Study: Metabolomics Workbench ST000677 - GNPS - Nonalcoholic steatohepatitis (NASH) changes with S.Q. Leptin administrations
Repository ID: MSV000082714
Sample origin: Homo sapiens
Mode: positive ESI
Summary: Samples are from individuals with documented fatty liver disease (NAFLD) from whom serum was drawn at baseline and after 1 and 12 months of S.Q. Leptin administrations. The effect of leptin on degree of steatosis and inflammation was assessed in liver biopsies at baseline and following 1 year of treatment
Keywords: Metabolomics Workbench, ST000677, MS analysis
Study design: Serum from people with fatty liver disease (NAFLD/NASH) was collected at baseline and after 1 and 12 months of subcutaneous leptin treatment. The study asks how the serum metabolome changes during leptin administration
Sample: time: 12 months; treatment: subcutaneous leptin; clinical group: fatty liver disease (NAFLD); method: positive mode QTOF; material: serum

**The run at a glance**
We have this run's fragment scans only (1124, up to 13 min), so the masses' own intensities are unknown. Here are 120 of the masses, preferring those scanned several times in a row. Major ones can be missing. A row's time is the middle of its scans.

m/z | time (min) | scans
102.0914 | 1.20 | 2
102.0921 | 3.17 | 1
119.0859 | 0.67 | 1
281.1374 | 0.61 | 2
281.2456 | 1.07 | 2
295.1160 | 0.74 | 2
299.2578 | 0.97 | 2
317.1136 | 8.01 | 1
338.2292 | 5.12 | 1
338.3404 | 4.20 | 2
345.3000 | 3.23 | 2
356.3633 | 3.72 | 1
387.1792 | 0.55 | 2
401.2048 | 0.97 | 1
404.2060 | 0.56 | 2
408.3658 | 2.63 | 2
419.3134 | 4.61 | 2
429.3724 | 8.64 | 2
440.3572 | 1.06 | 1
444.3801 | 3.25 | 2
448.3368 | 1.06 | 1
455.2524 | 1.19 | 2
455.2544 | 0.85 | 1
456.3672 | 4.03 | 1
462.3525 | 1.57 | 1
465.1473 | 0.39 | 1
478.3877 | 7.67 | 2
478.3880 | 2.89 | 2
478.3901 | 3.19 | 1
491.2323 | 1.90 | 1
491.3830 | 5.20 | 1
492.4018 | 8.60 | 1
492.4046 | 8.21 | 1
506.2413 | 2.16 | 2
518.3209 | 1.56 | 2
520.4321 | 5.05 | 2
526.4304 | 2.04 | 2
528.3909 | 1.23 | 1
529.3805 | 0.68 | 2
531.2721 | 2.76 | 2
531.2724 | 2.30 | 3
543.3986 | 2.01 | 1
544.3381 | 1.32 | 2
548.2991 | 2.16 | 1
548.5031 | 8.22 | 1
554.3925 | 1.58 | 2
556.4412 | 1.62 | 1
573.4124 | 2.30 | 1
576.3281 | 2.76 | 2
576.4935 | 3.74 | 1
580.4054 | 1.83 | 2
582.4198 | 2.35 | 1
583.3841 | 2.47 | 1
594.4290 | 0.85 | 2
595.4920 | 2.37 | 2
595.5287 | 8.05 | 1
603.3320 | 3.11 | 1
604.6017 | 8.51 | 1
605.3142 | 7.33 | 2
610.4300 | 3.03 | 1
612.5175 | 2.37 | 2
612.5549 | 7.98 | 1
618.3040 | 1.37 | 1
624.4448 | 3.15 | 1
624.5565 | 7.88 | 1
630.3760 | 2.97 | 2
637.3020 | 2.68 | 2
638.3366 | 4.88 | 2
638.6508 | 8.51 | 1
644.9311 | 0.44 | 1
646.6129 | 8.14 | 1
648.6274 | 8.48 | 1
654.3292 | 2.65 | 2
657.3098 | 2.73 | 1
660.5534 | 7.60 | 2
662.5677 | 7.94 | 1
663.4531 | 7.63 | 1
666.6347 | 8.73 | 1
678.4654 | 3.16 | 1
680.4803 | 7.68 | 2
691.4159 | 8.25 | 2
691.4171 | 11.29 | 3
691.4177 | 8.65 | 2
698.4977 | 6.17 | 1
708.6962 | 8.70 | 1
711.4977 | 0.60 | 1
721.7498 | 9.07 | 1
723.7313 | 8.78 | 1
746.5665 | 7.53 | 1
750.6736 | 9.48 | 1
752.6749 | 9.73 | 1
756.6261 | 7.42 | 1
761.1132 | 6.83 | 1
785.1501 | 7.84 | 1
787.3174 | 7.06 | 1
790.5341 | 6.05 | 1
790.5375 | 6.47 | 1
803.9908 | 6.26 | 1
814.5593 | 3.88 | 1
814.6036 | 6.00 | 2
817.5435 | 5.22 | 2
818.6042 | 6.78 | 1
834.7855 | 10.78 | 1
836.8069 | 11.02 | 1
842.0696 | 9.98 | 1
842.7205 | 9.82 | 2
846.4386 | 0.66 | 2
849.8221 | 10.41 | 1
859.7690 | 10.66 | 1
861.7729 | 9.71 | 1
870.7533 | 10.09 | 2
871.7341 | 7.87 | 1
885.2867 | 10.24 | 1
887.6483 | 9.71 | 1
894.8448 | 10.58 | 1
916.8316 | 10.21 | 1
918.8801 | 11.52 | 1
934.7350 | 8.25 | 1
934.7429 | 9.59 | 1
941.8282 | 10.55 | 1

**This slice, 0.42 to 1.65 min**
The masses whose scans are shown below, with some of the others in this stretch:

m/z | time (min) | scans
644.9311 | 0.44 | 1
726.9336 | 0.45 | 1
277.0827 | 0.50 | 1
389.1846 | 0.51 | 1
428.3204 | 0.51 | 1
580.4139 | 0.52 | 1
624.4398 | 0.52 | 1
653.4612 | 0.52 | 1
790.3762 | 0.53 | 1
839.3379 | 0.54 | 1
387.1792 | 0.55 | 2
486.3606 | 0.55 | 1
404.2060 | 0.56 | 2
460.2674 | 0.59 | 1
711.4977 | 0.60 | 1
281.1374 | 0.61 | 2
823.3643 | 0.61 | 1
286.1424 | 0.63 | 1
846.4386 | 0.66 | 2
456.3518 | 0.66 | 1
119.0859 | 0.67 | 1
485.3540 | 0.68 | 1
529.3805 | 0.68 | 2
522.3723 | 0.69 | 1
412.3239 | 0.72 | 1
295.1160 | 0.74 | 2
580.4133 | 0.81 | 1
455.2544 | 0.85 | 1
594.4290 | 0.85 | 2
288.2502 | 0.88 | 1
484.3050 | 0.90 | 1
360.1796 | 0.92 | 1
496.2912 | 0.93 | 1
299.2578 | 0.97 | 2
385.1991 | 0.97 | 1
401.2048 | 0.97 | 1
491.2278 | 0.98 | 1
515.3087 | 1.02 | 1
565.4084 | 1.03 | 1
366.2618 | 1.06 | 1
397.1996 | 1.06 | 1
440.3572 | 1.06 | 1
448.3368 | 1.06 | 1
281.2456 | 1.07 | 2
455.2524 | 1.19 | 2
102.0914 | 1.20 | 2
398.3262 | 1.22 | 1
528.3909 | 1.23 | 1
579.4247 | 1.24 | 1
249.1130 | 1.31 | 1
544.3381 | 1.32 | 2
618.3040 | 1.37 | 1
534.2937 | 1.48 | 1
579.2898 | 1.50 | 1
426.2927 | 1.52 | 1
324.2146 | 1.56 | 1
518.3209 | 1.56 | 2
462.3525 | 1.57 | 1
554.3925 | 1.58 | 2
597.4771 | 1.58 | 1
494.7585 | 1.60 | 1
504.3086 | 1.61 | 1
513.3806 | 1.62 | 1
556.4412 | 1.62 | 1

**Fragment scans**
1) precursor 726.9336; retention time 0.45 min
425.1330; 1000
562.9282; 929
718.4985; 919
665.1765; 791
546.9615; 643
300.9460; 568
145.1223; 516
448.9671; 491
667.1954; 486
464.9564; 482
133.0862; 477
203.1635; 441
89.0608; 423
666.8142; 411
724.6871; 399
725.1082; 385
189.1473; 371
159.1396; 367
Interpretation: Probably not a sample metabolite as such: salt cluster ion, C14H24O18PNa6K2+. This scan alone may not settle the call.

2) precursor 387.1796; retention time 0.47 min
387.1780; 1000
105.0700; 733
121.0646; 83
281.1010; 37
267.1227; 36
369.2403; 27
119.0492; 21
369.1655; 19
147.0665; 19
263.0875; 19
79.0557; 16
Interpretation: Likely formula C22H26O6 ([M+H]+, ion C22H27O6+).
Fragment ions:
- 105.0700: C8H9+
- 121.0646: C8H9O+
- 267.1227: C14H19O5+ loss of C8H8O
- 281.1010: C14H17O6+ loss of C8H10
- 387.1780: C22H27O6+ precursor
Structure candidates for C22H26O6 [M+H]+, most likely first:
- 51% Cc1ccc(C2OC3COC(c4ccc(C)cc4)OC3C(C(O)CO)O2)cc1
- 5% Cc1ccc(C2OCC(C3OC(c4ccc(C)cc4)OC3C(O)CO)O2)cc1
- 4% Cc1ccc(C2OCC(C(O)C(O)C3COC(c4ccc(C)cc4)O3)O2)cc1
- 40% not listed

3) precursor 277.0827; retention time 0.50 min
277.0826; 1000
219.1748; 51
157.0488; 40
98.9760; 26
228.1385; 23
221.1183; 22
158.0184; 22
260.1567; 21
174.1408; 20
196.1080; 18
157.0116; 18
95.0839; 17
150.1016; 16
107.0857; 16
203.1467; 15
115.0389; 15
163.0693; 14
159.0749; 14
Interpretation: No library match. No formula scored well. Fragments with one fitting formula: 150.1016 C8H12N3+, 115.0389 C5H7O3+, 107.0857 C8H11+.

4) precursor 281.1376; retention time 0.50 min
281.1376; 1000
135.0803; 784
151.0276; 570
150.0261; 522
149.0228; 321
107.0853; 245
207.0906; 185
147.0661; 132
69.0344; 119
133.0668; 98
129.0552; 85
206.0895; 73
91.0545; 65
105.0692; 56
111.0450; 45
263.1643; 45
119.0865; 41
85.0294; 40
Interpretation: Ion formula probably C15H21O5+. This scan alone may not settle the call.

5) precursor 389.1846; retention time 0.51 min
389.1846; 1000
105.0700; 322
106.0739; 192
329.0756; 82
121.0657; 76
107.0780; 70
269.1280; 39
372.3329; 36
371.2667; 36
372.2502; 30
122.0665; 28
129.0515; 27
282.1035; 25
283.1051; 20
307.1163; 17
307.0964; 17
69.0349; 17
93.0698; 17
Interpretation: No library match. No formula scored well. Fragments with one fitting formula: 105.0700 C8H9+, 93.0698 C7H9+.

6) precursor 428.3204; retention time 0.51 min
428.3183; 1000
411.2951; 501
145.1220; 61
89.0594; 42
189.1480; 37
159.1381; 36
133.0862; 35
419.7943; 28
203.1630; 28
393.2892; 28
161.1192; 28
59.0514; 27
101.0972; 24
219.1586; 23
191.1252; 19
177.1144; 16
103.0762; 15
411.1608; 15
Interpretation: [M+NH4]+ of C20H42O8; best candidate, uncertain: CCCCOCCOCCOCCOCCOCCOCCOCCOCC.
Fragment ions:
- 89.0594: C4H9O2+
- 133.0862: C6H13O3+
- 145.1220: C8H17O2+
- 159.1381: C9H19O2+
- 189.1480: C10H21O3+
- 203.1630: C11H23O3+
- 219.1586: C11H23O4+
- 411.2951: C20H43O8+ loss of NH3
- 428.3183: C20H46NO8+ precursor
Structure candidates for C20H42O8 [M+NH4]+, most likely first:
- 51% CCCCOCCOCCOCCOCCOCCOCCOCCOCC
- 49% not listed

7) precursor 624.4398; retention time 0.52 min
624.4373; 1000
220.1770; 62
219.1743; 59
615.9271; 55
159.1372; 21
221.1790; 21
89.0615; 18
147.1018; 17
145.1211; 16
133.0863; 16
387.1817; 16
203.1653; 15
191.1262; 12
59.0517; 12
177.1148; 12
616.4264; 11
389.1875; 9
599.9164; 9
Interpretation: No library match. No formula scored well. Fragments with one fitting formula: 147.1018 C7H15O3+, 133.0863 C6H13O3+. Possible markers: 133.0863 (polyethylene glycol unit).

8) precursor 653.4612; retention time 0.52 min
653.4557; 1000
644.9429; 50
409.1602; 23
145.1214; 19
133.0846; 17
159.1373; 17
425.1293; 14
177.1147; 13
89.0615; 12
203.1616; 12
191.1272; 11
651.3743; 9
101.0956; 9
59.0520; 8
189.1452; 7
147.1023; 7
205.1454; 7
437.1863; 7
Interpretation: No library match. No formula scored well. Fragments with one fitting formula: 147.1023 C7H15O3+.

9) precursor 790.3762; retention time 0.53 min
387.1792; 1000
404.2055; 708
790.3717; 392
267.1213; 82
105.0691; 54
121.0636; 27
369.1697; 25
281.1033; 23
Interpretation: Elutes with scan 2, and the two masses fit one molecule, C22H26O6, as [M+H]+ there and [2M+NH4]+ here. That would make the ion C44H56NO12+.
Fragment ions:
- 105.0691: C8H9+
- 267.1213: C14H19O5+
- 387.1792: C22H27O6+
- 404.2055: C22H30NO6+
- 790.3717: C44H56NO12+ precursor

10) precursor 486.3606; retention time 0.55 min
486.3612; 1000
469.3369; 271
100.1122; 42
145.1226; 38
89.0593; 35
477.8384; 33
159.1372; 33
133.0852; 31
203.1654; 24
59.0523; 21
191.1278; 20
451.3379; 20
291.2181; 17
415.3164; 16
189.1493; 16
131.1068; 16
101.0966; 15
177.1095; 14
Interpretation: Ion formula probably C23H52NO9+. The call may need more than this one scan.
Fragment ions:
- 89.0593: C4H9O2+
- 101.0966: C6H13O+
- 131.1068: C7H15O2+
- 133.0852: C6H13O3+
- 145.1226: C8H17O2+
- 159.1372: C9H19O2+
- 189.1493: C10H21O3+
- 191.1278: C9H19O4+
- 469.3369: C23H49O9+ loss of NH3
- 486.3612: C23H52NO9+ precursor

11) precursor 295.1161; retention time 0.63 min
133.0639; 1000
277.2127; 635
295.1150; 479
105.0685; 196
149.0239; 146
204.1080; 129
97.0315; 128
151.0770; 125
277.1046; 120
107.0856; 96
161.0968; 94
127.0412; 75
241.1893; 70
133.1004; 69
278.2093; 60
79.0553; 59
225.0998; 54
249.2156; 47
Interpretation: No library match. No formula scored well. Precursor loses C6H10O5 to 133.0639. Fragments with one fitting formula: 133.1004 C10H13+, 107.0856 C8H11+.

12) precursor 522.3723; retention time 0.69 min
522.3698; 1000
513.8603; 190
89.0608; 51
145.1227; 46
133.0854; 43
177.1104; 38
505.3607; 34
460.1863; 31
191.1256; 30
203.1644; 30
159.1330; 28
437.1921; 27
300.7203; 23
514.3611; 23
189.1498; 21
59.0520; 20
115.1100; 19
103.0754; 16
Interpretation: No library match. No formula scored well. Fragments with one fitting formula: 145.1227 C8H17O2+, 103.0754 C5H11O2+.

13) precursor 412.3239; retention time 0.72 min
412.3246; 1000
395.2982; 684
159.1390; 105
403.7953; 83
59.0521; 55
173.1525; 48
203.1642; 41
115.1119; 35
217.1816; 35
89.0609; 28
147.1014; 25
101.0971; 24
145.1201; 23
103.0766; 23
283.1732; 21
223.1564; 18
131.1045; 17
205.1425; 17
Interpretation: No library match. Candidate ion formulas, none certain: C24H46NO2S+ 0.16. Precursor loses NH3 to 395.2982. Fragments with one fitting formula: 115.1119 C7H15O+.

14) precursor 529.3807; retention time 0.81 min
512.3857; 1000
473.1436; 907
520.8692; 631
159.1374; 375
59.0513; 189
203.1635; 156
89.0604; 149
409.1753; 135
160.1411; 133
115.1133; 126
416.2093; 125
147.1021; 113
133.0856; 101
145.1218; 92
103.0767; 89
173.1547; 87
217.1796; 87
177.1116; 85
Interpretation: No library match. No formula scored well. Fragments with one fitting formula: 147.1021 C7H15O3+, 89.0604 C4H9O2+.

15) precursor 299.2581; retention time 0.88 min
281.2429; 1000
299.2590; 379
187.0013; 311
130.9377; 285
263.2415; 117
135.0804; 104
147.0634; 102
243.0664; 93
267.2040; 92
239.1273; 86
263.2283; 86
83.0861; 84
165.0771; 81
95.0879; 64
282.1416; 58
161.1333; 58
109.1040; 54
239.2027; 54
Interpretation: Ion formula probably C18H35O3+. This scan alone may not settle the call. Much of the strong signal is not assigned to this ion.

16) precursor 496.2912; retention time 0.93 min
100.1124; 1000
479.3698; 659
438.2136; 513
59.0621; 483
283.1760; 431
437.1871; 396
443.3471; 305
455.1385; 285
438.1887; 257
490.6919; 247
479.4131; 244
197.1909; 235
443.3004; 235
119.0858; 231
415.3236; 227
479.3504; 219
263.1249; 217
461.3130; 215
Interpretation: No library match. No formula scored well. Fragments with one fitting formula: 119.0858 C9H11+, 100.1124 C6H14N+.

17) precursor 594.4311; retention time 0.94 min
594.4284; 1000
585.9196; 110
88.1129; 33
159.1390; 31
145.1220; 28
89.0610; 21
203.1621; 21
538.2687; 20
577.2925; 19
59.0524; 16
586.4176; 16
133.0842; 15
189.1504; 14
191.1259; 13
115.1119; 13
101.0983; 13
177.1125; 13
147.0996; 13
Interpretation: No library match. No formula scored well. Fragments with one fitting formula: 115.1119 C7H15O+, 88.1129 C5H14N+.

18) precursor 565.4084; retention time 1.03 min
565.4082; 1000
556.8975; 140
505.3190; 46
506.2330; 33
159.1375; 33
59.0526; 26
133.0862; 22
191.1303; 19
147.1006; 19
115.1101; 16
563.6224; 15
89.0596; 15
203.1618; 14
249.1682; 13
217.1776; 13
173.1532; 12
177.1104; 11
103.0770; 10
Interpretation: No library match. No formula scored well. Fragments with one fitting formula: 133.0862 C6H13O3+, 89.0596 C4H9O2+. Possible markers: 133.0862 (polyethylene glycol unit).

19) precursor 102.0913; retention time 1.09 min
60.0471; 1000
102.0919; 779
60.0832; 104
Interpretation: Ion formula probably C5H12NO+.

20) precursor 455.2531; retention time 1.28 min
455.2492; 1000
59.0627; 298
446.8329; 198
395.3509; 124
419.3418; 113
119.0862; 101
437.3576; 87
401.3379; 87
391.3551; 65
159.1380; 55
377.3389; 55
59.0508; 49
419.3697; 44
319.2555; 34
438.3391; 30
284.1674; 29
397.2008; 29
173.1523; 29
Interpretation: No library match. No formula scored well. Fragments with one fitting formula: 159.1380 C9H19O2+, 119.0862 C9H11+.

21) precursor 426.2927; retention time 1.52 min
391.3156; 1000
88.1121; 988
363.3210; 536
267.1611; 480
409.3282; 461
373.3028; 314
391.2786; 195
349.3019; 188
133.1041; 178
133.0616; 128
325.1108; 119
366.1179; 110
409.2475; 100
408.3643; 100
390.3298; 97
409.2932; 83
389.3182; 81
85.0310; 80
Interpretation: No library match. No formula scored well. Fragments with one fitting formula: 88.1121 C5H14N+.

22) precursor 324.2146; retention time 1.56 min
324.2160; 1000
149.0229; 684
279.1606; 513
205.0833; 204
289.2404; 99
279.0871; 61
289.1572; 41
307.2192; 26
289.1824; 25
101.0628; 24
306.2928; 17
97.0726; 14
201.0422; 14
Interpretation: Ion formula probably C18H30NO4+. This scan alone may not settle the call.

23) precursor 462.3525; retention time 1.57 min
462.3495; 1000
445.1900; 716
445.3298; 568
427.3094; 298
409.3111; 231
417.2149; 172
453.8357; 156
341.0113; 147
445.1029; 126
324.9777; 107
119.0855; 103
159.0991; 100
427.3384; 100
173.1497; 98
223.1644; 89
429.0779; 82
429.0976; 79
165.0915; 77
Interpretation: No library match. No formula scored well. Fragments with one fitting formula: 165.0915 C10H13O2+, 119.0855 C9H11+.

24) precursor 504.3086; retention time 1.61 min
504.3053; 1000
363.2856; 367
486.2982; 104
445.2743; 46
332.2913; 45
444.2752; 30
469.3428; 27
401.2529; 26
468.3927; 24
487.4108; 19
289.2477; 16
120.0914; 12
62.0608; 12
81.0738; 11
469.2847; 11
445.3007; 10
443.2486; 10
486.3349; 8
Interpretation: Lipid: LPE 20:3 (C25H46NO7P, [M+H]+). Double-bond position and branching are not determined.
Fragment ions:
- 486.2982: C25H45NO6P+ loss of H2O
- 504.3053: C25H47NO7P+ precursor

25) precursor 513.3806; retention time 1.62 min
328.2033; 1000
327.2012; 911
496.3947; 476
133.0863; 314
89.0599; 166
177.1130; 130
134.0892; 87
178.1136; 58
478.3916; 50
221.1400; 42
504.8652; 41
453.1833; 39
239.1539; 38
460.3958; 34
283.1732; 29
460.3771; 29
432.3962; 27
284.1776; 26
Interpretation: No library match. No formula scored well. Fragments with one fitting formula: 133.0863 C6H13O3+, 89.0599 C4H9O2+. Possible markers: 133.0863 (polyethylene glycol unit), 89.0599 (polyethylene glycol unit).

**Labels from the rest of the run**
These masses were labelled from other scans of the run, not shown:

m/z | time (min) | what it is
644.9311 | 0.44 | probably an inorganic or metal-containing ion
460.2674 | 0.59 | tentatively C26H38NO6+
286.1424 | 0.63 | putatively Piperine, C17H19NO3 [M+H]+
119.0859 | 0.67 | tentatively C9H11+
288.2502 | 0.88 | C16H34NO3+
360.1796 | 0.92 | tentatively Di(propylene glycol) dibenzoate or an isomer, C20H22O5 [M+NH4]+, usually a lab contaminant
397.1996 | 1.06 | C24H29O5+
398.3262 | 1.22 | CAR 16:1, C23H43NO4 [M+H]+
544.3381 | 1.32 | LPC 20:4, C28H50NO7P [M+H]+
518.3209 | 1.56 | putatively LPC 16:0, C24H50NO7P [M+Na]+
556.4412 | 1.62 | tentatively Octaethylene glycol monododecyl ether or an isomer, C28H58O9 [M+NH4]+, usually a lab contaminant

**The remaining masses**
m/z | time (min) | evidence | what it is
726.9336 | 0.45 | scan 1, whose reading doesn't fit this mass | unlabelled
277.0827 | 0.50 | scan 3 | unlabelled
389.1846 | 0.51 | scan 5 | unlabelled
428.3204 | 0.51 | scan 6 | tentatively CCCCOCCOCCOCCOCCOCCOCCOCCOCC, C20H42O8 [M+NH4]+, usually a lab contaminant
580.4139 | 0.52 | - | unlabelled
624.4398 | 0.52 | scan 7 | unlabelled
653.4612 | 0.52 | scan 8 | unlabelled
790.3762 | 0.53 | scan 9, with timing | probably [2M+NH4]+ of the molecule that gives 387.1792 (C22H26O6)
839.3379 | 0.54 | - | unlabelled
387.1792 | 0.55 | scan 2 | probably C22H26O6 [M+H]+
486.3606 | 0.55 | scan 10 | tentatively C23H52NO9+
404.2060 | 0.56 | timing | probably [M+NH4]+ of the molecule that gives 387.1792 (C22H26O6)
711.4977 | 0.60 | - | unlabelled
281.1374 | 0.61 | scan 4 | tentatively C15H21O5+
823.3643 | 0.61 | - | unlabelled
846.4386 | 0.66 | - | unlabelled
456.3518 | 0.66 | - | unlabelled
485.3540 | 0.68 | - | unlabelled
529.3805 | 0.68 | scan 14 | unlabelled
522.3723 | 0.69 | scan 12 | unlabelled
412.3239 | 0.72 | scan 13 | unlabelled
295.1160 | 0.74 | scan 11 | unlabelled
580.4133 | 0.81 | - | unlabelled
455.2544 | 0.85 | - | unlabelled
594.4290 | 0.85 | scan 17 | unlabelled
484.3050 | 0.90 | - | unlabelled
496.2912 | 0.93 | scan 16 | unlabelled
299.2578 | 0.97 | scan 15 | tentatively C18H35O3+ (the spectrum may be mixed)
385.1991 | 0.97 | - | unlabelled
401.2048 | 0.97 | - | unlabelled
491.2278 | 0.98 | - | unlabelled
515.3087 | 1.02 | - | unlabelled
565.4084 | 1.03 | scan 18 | unlabelled
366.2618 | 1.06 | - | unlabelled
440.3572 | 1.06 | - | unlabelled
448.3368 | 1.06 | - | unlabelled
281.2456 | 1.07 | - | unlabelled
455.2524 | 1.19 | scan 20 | unlabelled
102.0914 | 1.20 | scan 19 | tentatively C5H12NO+
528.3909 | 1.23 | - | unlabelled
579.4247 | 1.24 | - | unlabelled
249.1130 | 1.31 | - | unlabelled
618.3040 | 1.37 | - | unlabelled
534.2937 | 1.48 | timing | probably [M+K]+ of the molecule that gives 518.3209 (putatively LPC 16:0)
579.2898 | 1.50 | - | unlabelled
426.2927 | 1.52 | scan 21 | unlabelled
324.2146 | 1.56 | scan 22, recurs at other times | tentatively C18H30NO4+ (perhaps background, or a peak's tail)
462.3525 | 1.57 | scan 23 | unlabelled
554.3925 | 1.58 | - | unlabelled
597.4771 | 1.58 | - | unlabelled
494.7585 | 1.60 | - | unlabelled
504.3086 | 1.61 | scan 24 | LPE 20:3, C25H46NO7P [M+H]+
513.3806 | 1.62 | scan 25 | unlabelled

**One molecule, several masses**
- At 0.55 min, 3 masses probably come from one molecule, C22H26O6: 387.1792 [M+H]+, 404.2060 [M+NH4]+ and 790.3762 [2M+NH4]+.
- At 1.56 min, 2 masses probably come from one molecule, putatively LPC 16:0 (C24H50NO7P): 518.3209 [M+Na]+ and 534.2937 [M+K]+.